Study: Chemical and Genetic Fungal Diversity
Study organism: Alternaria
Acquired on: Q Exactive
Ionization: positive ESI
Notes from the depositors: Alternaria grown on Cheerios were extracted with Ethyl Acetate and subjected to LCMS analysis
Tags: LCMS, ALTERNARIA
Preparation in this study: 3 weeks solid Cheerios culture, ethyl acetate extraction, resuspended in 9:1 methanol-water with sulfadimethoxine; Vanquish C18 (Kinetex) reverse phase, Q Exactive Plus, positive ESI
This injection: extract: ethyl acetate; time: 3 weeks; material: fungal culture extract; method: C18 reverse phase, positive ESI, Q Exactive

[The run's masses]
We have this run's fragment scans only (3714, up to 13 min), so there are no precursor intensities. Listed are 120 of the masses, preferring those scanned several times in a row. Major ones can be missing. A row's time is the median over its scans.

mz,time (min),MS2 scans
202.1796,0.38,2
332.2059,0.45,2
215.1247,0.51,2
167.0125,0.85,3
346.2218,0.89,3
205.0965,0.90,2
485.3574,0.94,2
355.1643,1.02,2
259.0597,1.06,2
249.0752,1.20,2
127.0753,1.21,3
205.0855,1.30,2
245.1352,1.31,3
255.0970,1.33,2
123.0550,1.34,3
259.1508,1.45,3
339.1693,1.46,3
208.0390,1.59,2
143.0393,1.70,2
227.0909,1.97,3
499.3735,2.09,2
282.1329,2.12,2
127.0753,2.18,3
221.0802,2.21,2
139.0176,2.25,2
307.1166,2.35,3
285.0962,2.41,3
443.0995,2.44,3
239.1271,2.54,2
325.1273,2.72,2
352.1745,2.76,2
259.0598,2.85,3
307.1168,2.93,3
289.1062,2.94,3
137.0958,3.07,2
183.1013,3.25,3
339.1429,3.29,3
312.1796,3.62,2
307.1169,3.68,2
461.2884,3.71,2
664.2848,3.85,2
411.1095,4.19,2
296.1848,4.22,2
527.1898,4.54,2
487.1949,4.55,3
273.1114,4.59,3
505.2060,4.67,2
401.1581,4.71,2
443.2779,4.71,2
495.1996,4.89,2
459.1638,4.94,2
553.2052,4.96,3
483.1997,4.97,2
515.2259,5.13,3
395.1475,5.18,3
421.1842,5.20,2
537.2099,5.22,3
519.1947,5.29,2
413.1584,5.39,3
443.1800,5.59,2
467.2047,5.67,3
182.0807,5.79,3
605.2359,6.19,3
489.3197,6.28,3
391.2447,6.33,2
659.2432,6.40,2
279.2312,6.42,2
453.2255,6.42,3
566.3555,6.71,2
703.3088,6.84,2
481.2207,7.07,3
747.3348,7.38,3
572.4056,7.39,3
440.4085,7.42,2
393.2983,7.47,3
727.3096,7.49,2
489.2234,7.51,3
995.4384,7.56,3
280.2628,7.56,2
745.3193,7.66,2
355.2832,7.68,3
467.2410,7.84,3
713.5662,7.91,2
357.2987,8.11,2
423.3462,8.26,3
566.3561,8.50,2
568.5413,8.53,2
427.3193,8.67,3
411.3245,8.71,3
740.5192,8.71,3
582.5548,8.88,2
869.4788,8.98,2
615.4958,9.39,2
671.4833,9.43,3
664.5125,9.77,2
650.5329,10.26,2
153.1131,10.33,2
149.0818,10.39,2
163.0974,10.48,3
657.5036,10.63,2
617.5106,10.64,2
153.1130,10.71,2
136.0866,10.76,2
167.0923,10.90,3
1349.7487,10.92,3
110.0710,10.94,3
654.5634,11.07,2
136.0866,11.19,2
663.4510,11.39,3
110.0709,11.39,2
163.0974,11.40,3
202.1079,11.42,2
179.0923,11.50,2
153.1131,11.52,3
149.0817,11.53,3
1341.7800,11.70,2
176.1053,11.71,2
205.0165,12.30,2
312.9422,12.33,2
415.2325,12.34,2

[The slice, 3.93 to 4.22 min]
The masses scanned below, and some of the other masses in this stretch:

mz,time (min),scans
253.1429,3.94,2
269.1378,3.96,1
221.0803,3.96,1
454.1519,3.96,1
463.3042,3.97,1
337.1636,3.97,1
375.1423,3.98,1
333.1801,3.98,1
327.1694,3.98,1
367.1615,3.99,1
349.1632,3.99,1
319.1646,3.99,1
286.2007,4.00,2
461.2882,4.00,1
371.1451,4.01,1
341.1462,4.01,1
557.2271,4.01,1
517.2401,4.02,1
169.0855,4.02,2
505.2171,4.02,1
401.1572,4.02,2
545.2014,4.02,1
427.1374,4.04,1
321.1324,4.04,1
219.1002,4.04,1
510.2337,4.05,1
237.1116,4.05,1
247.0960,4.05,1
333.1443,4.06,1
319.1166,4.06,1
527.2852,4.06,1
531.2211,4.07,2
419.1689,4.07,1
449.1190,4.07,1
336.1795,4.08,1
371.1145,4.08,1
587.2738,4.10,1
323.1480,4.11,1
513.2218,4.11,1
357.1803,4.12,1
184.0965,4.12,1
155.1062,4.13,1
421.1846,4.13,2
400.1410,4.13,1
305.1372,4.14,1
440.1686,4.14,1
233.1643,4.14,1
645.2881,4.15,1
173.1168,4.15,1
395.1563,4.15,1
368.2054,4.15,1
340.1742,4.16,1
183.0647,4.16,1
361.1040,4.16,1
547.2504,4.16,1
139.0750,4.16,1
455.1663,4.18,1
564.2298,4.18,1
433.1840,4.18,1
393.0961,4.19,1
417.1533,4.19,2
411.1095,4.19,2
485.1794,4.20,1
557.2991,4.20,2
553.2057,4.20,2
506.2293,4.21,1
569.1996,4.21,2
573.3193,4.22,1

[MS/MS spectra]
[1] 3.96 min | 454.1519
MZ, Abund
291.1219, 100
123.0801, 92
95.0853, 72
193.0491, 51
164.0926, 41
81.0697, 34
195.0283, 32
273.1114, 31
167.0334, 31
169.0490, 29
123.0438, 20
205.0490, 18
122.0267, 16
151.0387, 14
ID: C21H28NO8S+; most likely C21H27NO8S as [M+H]+. No structure assigned. Likely class: Carboxylic acids and derivatives.
Annotated peaks:
  291.1219 C16H19O5+
  273.1114 C16H17O4+
  205.0490 C11H9O4+
  195.0283 C9H7O5+
  193.0491 C10H9O4+
  169.0490 C8H9O4+
  167.0334 C8H7O4+
  151.0387 C8H7O3+
  123.0801 C8H11O+
  123.0438 C7H7O2+
  122.0267 C3H8NO2S+
  95.0853 C7H11+
  81.0697 C6H9+
Chance of each structure for C21H27NO8S [M+H]+:
  CC(=O)NC(CSC1CCCC(C)OC(=O)Cc2cc(O)cc(O)c2C(=O)C1)C(=O)O (in silico) 0.20
  something else 0.80

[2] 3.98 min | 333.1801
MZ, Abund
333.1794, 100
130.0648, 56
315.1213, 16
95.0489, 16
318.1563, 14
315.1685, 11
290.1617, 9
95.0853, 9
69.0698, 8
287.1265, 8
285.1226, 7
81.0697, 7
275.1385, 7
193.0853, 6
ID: C18H25N2O4+; most likely C18H24N2O4 as [M+H]+. No structure assigned.
Annotated peaks:
  333.1794 C18H25N2O4+ precursor
  318.1563 C17H22N2O4+•
  315.1685 C18H23N2O3+
  290.1617 C16H22N2O3+•
  287.1265 C17H19O4+
  285.1226 C16H17N2O3+
  275.1385 C15H19N2O3+
  193.0853 C11H13O3+
  130.0648 C9H8N+
  95.0853 C7H11+
  95.0489 C6H7O+
  81.0697 C6H9+
  69.0698 C5H9+

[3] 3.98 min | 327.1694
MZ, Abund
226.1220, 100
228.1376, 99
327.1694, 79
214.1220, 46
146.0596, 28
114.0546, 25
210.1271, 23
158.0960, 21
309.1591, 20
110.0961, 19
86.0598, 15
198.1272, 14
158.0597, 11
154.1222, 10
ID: C19H23N2O3+; most likely C19H22N2O3 as [M+H]+. No structure assigned.
Annotated peaks:
  327.1694 C19H23N2O3+ precursor
  309.1591 C19H21N2O2+
  228.1376 C15H18NO+
  226.1220 C15H16NO+
  214.1220 C14H16NO+
  210.1271 C15H16N+
  198.1272 C14H16N+
  158.0960 C11H12N+
  158.0597 C10H8NO+
  154.1222 C9H16NO+
  146.0596 C9H8NO+
  114.0546 C5H8NO2+
  110.0961 C7H12N+
  86.0598 C4H8NO+

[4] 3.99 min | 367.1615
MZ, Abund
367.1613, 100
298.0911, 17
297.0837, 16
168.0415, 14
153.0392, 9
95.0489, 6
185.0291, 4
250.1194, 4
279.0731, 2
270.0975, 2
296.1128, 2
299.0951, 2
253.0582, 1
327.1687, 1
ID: C19H24N2NaO4+; most likely C19H24N2O4 as [M+Na]+. No structure assigned.
Annotated peaks:
  367.1613 C19H24N2NaO4+ precursor
  327.1687 C19H23N2O3+
  298.0911 C14H15N2NaO4+•
  297.0837 C14H14N2NaO4+
  279.0731 C14H12N2NaO3+
  253.0582 C12H10N2NaO3+
  250.1194 C15H17NNaO+
  168.0415 C9H7NNaO+
  95.0489 C6H7O+

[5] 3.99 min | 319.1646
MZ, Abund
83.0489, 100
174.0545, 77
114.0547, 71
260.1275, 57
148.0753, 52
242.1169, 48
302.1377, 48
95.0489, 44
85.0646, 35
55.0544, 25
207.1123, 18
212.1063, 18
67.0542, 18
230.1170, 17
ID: C17H23N2O4+; most likely C17H22N2O4 as [M+H]+. No structure assigned.
Annotated peaks:
  302.1377 C17H20NO4+
  260.1275 C15H18NO3+
  242.1169 C15H16NO2+
  230.1170 C14H16NO2+
  212.1063 C14H14NO+
  207.1123 C11H15N2O2+
  174.0545 C10H8NO2+
  148.0753 C9H10NO+
  114.0547 C5H8NO2+
  95.0489 C6H7O+
  85.0646 C5H9O+
  83.0489 C5H7O+
  67.0542 C5H7+
  55.0544 C4H7+

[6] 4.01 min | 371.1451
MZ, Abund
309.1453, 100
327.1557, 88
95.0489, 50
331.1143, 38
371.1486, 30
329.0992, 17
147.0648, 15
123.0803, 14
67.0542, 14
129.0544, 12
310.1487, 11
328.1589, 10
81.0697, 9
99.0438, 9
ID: C19H24NaO6+; most likely C19H24O6 as [M+Na]+. No structure assigned.
Annotated peaks:
  371.1486 C19H24NaO6+ precursor
  331.1143 C16H20NaO6+
  329.0992 C16H18NaO6+
  327.1557 C18H24NaO4+
  309.1453 C18H22NaO3+
  147.0648 C6H11O4+
  129.0544 C6H9O3+
  123.0803 C8H11O+
  99.0438 C5H7O2+
  95.0489 C6H7O+
  81.0697 C6H9+
  67.0542 C5H7+

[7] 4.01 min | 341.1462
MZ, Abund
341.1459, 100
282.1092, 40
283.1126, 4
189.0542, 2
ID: Elutes with scan 5, and the two masses fit one molecule, C17H22N2O4, as [M+H]+ there and [M+Na]+ here. That would make the ion C17H22N2NaO4+.
Annotated peaks:
  341.1459 C17H22N2NaO4+ precursor
  282.1092 C15H17NNaO3+
  189.0542 C11H9O3+

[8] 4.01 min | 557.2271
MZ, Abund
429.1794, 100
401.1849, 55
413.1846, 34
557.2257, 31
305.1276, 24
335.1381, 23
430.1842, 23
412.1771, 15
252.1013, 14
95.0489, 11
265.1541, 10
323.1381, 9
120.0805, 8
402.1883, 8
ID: Low-mass fragments fit 120.0805 C8H10N+, 95.0489 C6H7O+. Formula: undetermined. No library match.

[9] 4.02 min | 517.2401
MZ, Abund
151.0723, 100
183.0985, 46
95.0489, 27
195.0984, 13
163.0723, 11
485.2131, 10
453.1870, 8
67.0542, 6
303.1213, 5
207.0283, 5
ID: Losses from the precursor: CH4O to 485.2131. Low-mass fragments fit 95.0489 C6H7O+, 67.0542 C5H7+. Formula: undetermined. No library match.

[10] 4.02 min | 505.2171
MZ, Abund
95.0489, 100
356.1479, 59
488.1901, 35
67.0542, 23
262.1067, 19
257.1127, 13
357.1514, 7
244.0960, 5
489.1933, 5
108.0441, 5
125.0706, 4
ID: The ion is C25H33N2O9+.
Annotated peaks:
  488.1901 C25H30NO9+
  356.1479 C20H22NO5+
  262.1067 C14H16NO4+
  257.1127 C11H17N2O5+
  244.0960 C14H14NO3+
  125.0706 C6H9N2O+
  108.0441 C6H6NO+
  95.0489 C6H7O+
  67.0542 C5H7+

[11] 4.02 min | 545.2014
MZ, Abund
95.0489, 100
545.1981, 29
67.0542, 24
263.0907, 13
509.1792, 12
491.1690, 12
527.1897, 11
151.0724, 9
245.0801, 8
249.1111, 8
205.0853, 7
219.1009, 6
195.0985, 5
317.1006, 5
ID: C29H29N4O7+; most likely C29H28N4O7 as [M+H]+. No structure assigned. A better scan would help confirm this.
Annotated peaks:
  545.1981 C29H29N4O7+ precursor
  527.1897 C29H27N4O6+
  509.1792 C29H25N4O5+
  491.1690 C29H23N4O4+
  317.1006 C17H17O6+
  263.0907 C14H15O5+
  249.1111 C14H17O4+
  245.0801 C14H13O4+
  219.1009 C13H15O3+
  205.0853 C12H13O3+
  95.0489 C6H7O+
  67.0542 C5H7+

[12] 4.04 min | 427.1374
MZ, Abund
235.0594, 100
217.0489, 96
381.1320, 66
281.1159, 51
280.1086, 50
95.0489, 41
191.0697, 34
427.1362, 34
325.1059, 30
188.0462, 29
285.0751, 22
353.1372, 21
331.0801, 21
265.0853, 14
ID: The ion is C23H23O8+.
Annotated peaks:
  427.1362 C23H23O8+ precursor
  381.1320 C22H21O6+
  353.1372 C21H21O5+
  331.0801 C17H15O7+
  325.1059 C19H17O5+
  285.0751 C16H13O5+
  281.1159 C18H17O3+
  280.1086 C18H16O3+•
  265.0853 C17H13O3+
  235.0594 C12H11O5+
  217.0489 C12H9O4+
  191.0697 C11H11O3+
  188.0462 C11H8O3+•
  95.0489 C6H7O+

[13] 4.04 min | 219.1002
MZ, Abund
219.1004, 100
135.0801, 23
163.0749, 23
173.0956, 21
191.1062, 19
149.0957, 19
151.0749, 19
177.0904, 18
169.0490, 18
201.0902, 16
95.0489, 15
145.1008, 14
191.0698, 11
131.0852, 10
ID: Best ion formula, uncertain: C13H15O3+.
Annotated peaks:
  219.1004 C13H15O3+ precursor
  201.0902 C13H13O2+
  191.1062 C12H15O2+
  191.0698 C11H11O3+
  177.0904 C11H13O2+
  173.0956 C12H13O+
  163.0749 C10H11O2+
  151.0749 C9H11O2+
  149.0957 C10H13O+
  145.1008 C11H13+
  135.0801 C9H11O+
  131.0852 C10H11+
  95.0489 C6H7O+

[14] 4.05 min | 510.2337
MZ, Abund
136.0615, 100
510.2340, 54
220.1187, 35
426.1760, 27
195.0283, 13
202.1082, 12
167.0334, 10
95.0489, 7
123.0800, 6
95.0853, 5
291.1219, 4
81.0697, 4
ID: Low-mass fragments fit 136.0615 C5H6N5+, 123.0800 C8H11O+, 95.0489 C6H7O+. Often a marker: 136.0615 (protonated adenine); isomers are possible. Candidate ion formulas, none certain: C26H32N5O6+, score 0.40. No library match.

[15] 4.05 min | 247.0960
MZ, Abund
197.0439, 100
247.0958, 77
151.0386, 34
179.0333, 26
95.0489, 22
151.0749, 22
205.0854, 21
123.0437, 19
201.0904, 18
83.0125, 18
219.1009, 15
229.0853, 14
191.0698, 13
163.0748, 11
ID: The ion is C14H15O4+.
Annotated peaks:
  247.0958 C14H15O4+ precursor
  229.0853 C14H13O3+
  219.1009 C13H15O3+
  205.0854 C12H13O3+
  201.0904 C13H13O2+
  191.0698 C11H11O3+
  179.0333 C9H7O4+
  163.0748 C10H11O2+
  151.0749 C9H11O2+
  151.0386 C8H7O3+
  123.0437 C7H7O2+
  95.0489 C6H7O+
  83.0125 C4H3O2+

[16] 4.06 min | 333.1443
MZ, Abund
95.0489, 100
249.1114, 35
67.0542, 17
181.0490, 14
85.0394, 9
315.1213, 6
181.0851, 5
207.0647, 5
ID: Low-mass fragments fit 95.0489 C6H7O+, 85.0394 C3H5N2O+, 67.0542 C5H7+. Candidate ion formulas, none certain: C17H21N2O5+, score 0.17. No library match.

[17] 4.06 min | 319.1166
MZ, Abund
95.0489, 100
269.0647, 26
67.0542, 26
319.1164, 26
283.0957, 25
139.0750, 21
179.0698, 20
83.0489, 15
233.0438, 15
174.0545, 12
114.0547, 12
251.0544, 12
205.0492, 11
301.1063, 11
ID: C17H19O6+; most likely C17H18O6 as [M+H]+. No structure assigned.
Annotated peaks:
  319.1164 C17H19O6+ precursor
  301.1063 C17H17O5+
  283.0957 C17H15O4+
  251.0544 C12H11O6+
  233.0438 C12H9O5+
  205.0492 C11H9O4+
  179.0698 C10H11O3+
  139.0750 C8H11O2+
  95.0489 C6H7O+
  83.0489 C5H7O+
  67.0542 C5H7+

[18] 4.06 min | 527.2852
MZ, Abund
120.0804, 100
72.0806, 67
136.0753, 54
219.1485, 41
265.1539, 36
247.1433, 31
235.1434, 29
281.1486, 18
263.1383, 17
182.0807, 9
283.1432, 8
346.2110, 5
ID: [M+H]+ of C28H38N4O6; a weak lead is Val-Phe-Val-Tyr, CC(C)C(N)C(=O)NC(Cc1ccccc1)C(=O)NC(C(=O)NC(Cc1ccc(O)cc1)C(=O)O)C(C)C or something close to it.
Annotated peaks:
  346.2110 C19H28N3O3+
  283.1432 C17H19N2O2+
  281.1486 C14H21N2O4+
  265.1539 C14H21N2O3+
  263.1383 C14H19N2O3+
  247.1433 C14H19N2O2+
  235.1434 C13H19N2O2+
  219.1485 C13H19N2O+
  182.0807 C9H12NO3+
  136.0753 C8H10NO+
  120.0804 C8H10N+
  72.0806 C4H10N+

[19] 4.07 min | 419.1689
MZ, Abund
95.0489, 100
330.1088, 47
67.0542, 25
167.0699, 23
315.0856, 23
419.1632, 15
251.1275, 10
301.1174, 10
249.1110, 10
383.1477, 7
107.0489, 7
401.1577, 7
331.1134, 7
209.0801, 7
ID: Tentatively syringaresinol, COc1cc(C2OCC3C(c4cc(OC)c(O)c(OC)c4)OCC23)cc(OC)c1O (C22H26O8, [M+H]+).
Annotated peaks:
  401.1577 C22H25O7+
  383.1477 C22H23O6+
  330.1088 C18H18O6+•
  315.0856 C17H15O6+
  251.1275 C14H19O4+
  249.1110 C14H17O4+
  209.0801 C11H13O4+
  167.0699 C9H11O3+
  107.0489 C7H7O+
  95.0489 C6H7O+
  67.0542 C5H7+
Chance of each structure for C22H26O8 [M+H]+:
  syringaresinol, COc1cc(C2OCC3C(c4cc(OC)c(O)c(OC)c4)OCC23)cc(OC)c1O 0.61
  something else 0.39

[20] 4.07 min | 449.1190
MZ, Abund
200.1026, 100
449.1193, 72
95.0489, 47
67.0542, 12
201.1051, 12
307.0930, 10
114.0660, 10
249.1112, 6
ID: The ion is C23H22NaO8+. This ion alone may not settle the call.

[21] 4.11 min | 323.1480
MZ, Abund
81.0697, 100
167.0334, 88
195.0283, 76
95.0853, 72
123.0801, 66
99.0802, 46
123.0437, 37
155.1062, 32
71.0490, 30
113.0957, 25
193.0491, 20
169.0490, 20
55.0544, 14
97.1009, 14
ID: The ion is C17H23O6+.
Annotated peaks:
  195.0283 C9H7O5+
  193.0491 C10H9O4+
  169.0490 C8H9O4+
  167.0334 C8H7O4+
  155.1062 C9H15O2+
  123.0801 C8H11O+
  123.0437 C7H7O2+
  113.0957 C7H13O+
  99.0802 C6H11O+
  97.1009 C7H13+
  95.0853 C7H11+
  81.0697 C6H9+
  71.0490 C4H7O+
  55.0544 C4H7+

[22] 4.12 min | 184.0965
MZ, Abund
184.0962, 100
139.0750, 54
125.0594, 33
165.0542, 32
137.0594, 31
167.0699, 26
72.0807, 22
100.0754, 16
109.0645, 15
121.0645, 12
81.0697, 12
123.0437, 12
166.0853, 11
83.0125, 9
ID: The ion is C9H14NO3+.
Annotated peaks:
  184.0962 C9H14NO3+ precursor
  167.0699 C9H11O3+
  166.0853 C9H12NO2+
  139.0750 C8H11O2+
  137.0594 C8H9O2+
  125.0594 C7H9O2+
  123.0437 C7H7O2+
  121.0645 C8H9O+
  109.0645 C7H9O+
  83.0125 C4H3O2+
  81.0697 C6H9+

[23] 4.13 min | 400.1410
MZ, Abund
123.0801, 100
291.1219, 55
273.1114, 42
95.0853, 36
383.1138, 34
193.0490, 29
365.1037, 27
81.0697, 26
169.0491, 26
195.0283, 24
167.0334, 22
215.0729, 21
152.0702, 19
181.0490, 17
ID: C18H26NO7S+; most likely C18H22O7S as [M+NH4]+. No structure assigned.
Annotated peaks:
  383.1138 C18H23O7S+
  365.1037 C18H21O6S+
  291.1219 C16H19O5+
  273.1114 C16H17O4+
  215.0729 C10H15O3S+
  195.0283 C9H7O5+
  193.0490 C10H9O4+
  181.0490 C9H9O4+
  169.0491 C8H9O4+
  167.0334 C8H7O4+
  152.0702 C8H10NO2+
  123.0801 C8H11O+
  95.0853 C7H11+
  81.0697 C6H9+
Chance of each structure for C18H22O7S [M+NH4]+:
  CC1CCCC(SCC(=O)O)CC(=O)c2c(O)cc(O)cc2CC(=O)O1 (in silico) 0.16
  something else 0.84

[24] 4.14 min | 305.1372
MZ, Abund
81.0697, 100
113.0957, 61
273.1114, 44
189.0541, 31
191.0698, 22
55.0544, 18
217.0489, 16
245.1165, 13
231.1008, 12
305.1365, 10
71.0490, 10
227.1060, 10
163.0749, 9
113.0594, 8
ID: The ion is C17H21O5+.
Annotated peaks:
  305.1365 C17H21O5+ precursor
  273.1114 C16H17O4+
  245.1165 C15H17O3+
  231.1008 C14H15O3+
  227.1060 C15H15O2+
  217.0489 C12H9O4+
  191.0698 C11H11O3+
  189.0541 C11H9O3+
  163.0749 C10H11O2+
  113.0957 C7H13O+
  113.0594 C6H9O2+
  81.0697 C6H9+
  71.0490 C4H7O+
  55.0544 C4H7+
Chance of each structure for C17H22O6 [M+H-H2O]+:
  COC1CCCC(C)OC(=O)Cc2cc(O)cc(O)c2C(=O)C1 0.13
  7-methoxyresorcylide, COC1CCCC(C)OC(=O)c2c(O)cc(O)cc2CC(=O)C1 0.07
  something else 0.80

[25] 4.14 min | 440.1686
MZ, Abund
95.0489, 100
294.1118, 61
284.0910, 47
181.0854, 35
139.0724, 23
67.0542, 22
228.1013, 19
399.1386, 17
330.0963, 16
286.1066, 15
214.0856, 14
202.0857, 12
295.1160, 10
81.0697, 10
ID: Best ion formula, uncertain: C24H26NO7+.
Annotated peaks:
  330.0963 C17H16NO6+
  294.1118 C18H16NO3+
  286.1066 C16H16NO4+
  284.0910 C16H14NO4+
  228.1013 C14H14NO2+
  214.0856 C13H12NO2+
  202.0857 C12H12NO2+
  181.0854 C10H13O3+
  95.0489 C6H7O+
  81.0697 C6H9+
  67.0542 C5H7+

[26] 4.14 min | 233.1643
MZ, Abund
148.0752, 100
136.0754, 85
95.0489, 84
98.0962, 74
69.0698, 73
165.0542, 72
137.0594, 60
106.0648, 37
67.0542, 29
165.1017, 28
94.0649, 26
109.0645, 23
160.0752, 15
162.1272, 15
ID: C14H21N2O+; most likely C14H20N2O as [M+H]+. No structure assigned.
Annotated peaks:
  165.1017 C9H13N2O+
  162.1272 C11H16N+
  160.0752 C10H10NO+
  148.0752 C9H10NO+
  136.0754 C8H10NO+
  109.0645 C7H9O+
  106.0648 C7H8N+
  98.0962 C6H12N+
  95.0489 C6H7O+
  94.0649 C6H8N+
  69.0698 C5H9+
  67.0542 C5H7+

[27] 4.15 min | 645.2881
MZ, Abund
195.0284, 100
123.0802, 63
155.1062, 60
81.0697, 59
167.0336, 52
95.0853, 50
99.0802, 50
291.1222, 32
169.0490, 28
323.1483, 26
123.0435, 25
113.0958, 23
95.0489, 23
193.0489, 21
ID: Best ion formula, uncertain: C34H45O12+.
Annotated peaks:
  323.1483 C17H23O6+
  291.1222 C16H19O5+
  195.0284 C9H7O5+
  193.0489 C10H9O4+
  169.0490 C8H9O4+
  167.0336 C8H7O4+
  155.1062 C9H15O2+
  123.0802 C8H11O+
  123.0435 C7H7O2+
  113.0958 C7H13O+
  99.0802 C6H11O+
  95.0853 C7H11+
  95.0489 C6H7O+
  81.0697 C6H9+

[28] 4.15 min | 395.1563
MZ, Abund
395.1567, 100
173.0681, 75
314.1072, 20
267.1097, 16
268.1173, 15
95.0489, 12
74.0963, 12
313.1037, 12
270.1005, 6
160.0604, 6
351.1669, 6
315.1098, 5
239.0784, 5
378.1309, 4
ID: C20H24N2NaO5+; most likely C20H24N2O5 as [M+Na]+. No structure assigned.
Annotated peaks:
  395.1567 C20H24N2NaO5+ precursor
  378.1309 C20H21NNaO5+
  351.1669 C19H24N2NaO3+
  313.1037 C16H18NaO5+
  268.1173 C13H18NO5+
  267.1097 C14H16N2NaO2+
  239.0784 C12H12N2NaO2+
  173.0681 C8H10N2NaO+
  160.0604 C6H10NO4+
  95.0489 C6H7O+
  74.0963 C4H12N+

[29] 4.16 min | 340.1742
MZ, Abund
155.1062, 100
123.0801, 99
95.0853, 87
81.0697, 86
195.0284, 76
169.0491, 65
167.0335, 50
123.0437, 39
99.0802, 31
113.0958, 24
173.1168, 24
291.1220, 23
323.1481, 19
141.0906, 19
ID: Likely COC1CCCC(C)OC(=O)Cc2cc(O)cc(O)c2C(=O)C1 or a close isomer (C17H22O6, [M+NH4]+).
Annotated peaks:
  323.1481 C17H23O6+
  291.1220 C16H19O5+
  195.0284 C9H7O5+
  173.1168 C9H17O3+
  169.0491 C8H9O4+
  167.0335 C8H7O4+
  155.1062 C9H15O2+
  141.0906 C8H13O2+
  123.0801 C8H11O+
  123.0437 C7H7O2+
  113.0958 C7H13O+
  99.0802 C6H11O+
  95.0853 C7H11+
  81.0697 C6H9+
Chance of each structure for C17H22O6 [M+NH4]+:
  COC1CCCC(C)OC(=O)Cc2cc(O)cc(O)c2C(=O)C1 0.35
  7-methoxyresorcylide, COC1CCCC(C)OC(=O)c2c(O)cc(O)cc2CC(=O)C1 0.03
  COC1CCC(=O)c2c(O)cc(O)cc2CC(=O)OC(C)CC1 0.03
  something else 0.59

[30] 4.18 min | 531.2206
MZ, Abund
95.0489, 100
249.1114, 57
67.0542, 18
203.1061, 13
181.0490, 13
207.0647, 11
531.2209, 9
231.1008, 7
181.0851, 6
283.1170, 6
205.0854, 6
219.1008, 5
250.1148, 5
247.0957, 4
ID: The ion is C28H35O10+.
Annotated peaks:
  531.2209 C28H35O10+ precursor
  283.1170 C14H19O6+
  249.1114 C14H17O4+
  247.0957 C14H15O4+
  231.1008 C14H15O3+
  219.1008 C13H15O3+
  207.0647 C11H11O4+
  205.0854 C12H13O3+
  203.1061 C13H15O2+
  181.0851 C10H13O3+
  181.0490 C9H9O4+
  95.0489 C6H7O+
  67.0542 C5H7+

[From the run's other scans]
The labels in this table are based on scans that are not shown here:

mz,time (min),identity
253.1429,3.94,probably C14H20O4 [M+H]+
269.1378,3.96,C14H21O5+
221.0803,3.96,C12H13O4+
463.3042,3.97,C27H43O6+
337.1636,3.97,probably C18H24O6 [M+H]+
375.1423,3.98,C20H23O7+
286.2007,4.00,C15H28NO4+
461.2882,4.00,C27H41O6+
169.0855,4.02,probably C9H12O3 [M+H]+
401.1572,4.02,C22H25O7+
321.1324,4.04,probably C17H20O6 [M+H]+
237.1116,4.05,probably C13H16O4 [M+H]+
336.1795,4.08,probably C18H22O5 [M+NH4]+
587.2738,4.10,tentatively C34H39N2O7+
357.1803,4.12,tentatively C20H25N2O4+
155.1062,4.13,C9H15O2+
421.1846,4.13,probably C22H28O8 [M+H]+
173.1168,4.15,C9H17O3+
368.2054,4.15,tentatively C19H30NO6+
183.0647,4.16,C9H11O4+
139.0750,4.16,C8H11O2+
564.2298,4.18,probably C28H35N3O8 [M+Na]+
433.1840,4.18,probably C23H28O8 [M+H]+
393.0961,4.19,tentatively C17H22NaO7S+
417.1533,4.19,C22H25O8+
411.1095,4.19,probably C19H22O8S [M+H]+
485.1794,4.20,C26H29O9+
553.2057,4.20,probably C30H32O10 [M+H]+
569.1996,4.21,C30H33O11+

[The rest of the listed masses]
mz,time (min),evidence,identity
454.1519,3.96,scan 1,probably C21H27NO8S [M+H]+
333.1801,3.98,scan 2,probably C18H24N2O4 [M+H]+
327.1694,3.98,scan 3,probably C19H22N2O3 [M+H]+
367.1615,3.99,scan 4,probably C19H24N2O4 [M+Na]+
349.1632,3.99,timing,probably [M+H]+ of the molecule that gives 371.1451 (C19H24O6)
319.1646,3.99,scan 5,probably C17H22N2O4 [M+H]+
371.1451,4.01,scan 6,probably C19H24O6 [M+Na]+
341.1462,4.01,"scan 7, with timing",probably [M+Na]+ of the molecule that gives 319.1646 (C17H22N2O4)
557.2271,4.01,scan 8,not assigned
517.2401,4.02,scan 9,not assigned
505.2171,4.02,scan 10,C25H33N2O9+
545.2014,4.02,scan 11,probably C29H28N4O7 [M+H]+
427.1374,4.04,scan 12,C23H23O8+
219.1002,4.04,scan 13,tentatively C13H15O3+
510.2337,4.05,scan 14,not assigned
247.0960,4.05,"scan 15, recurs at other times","C14H15O4+ (perhaps background, or a peak's tail)"
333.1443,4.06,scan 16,not assigned
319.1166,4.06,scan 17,probably C17H18O6 [M+H]+
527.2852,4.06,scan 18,"tentatively Val-Phe-Val-Tyr or an isomer, C28H38N4O6 [M+H]+"
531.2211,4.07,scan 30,C28H35O10+
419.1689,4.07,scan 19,"tentatively syringaresinol, C22H26O8 [M+H]+"
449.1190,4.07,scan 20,probably C23H22NaO8+
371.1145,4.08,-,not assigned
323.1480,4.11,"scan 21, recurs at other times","C17H23O6+ (perhaps background, or a peak's tail)"
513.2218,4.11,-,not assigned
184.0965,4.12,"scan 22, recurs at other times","C9H14NO3+ (perhaps background, or a peak's tail)"
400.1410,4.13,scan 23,probably C18H22O7S [M+NH4]+
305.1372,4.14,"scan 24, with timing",probably [M+H-H2O]+ of the molecule that gives 340.1742 (likely COC1CCCC(C)OC(=O)Cc2cc(O)cc(O)c2C(=O)C1 or an isomer)
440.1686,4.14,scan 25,tentatively C24H26NO7+
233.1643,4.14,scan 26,probably C14H20N2O [M+H]+
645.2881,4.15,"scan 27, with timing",probably [2M+H]+ of the molecule that gives 340.1742 (likely COC1CCCC(C)OC(=O)Cc2cc(O)cc(O)c2C(=O)C1 or an isomer)
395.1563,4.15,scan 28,probably C20H24N2O5 [M+Na]+
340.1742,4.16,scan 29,"likely COC1CCCC(C)OC(=O)Cc2cc(O)cc(O)c2C(=O)C1 or an isomer, C17H22O6 [M+NH4]+"
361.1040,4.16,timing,probably [M+K]+ of the molecule that gives 340.1742 (likely COC1CCCC(C)OC(=O)Cc2cc(O)cc(O)c2C(=O)C1 or an isomer)
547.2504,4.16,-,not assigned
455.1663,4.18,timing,probably [M+Na]+ of the molecule that gives 433.1840 (C23H28O8)
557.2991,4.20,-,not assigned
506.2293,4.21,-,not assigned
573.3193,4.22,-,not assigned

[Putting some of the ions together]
- At 3.99 min, 2 masses probably come from one molecule, C17H22N2O4: 319.1646 [M+H]+ and 341.1462 [M+Na]+.
- At 4.01 min, 2 masses probably come from one molecule, C19H24O6: 371.1451 [M+Na]+ and 349.1632 [M+H]+.
- At 4.16 min, 4 masses probably come from one molecule, likely COC1CCCC(C)OC(=O)Cc2cc(O)cc(O)c2C(=O)C1 or an isomer (C17H22O6): 340.1742 [M+NH4]+, 361.1040 [M+K]+, 305.1372 [M+H-H2O]+ and 645.2881 [2M+H]+.
- At 4.18 min, 2 masses probably come from one molecule, C23H28O8: 433.1840 [M+H]+ and 455.1663 [M+Na]+.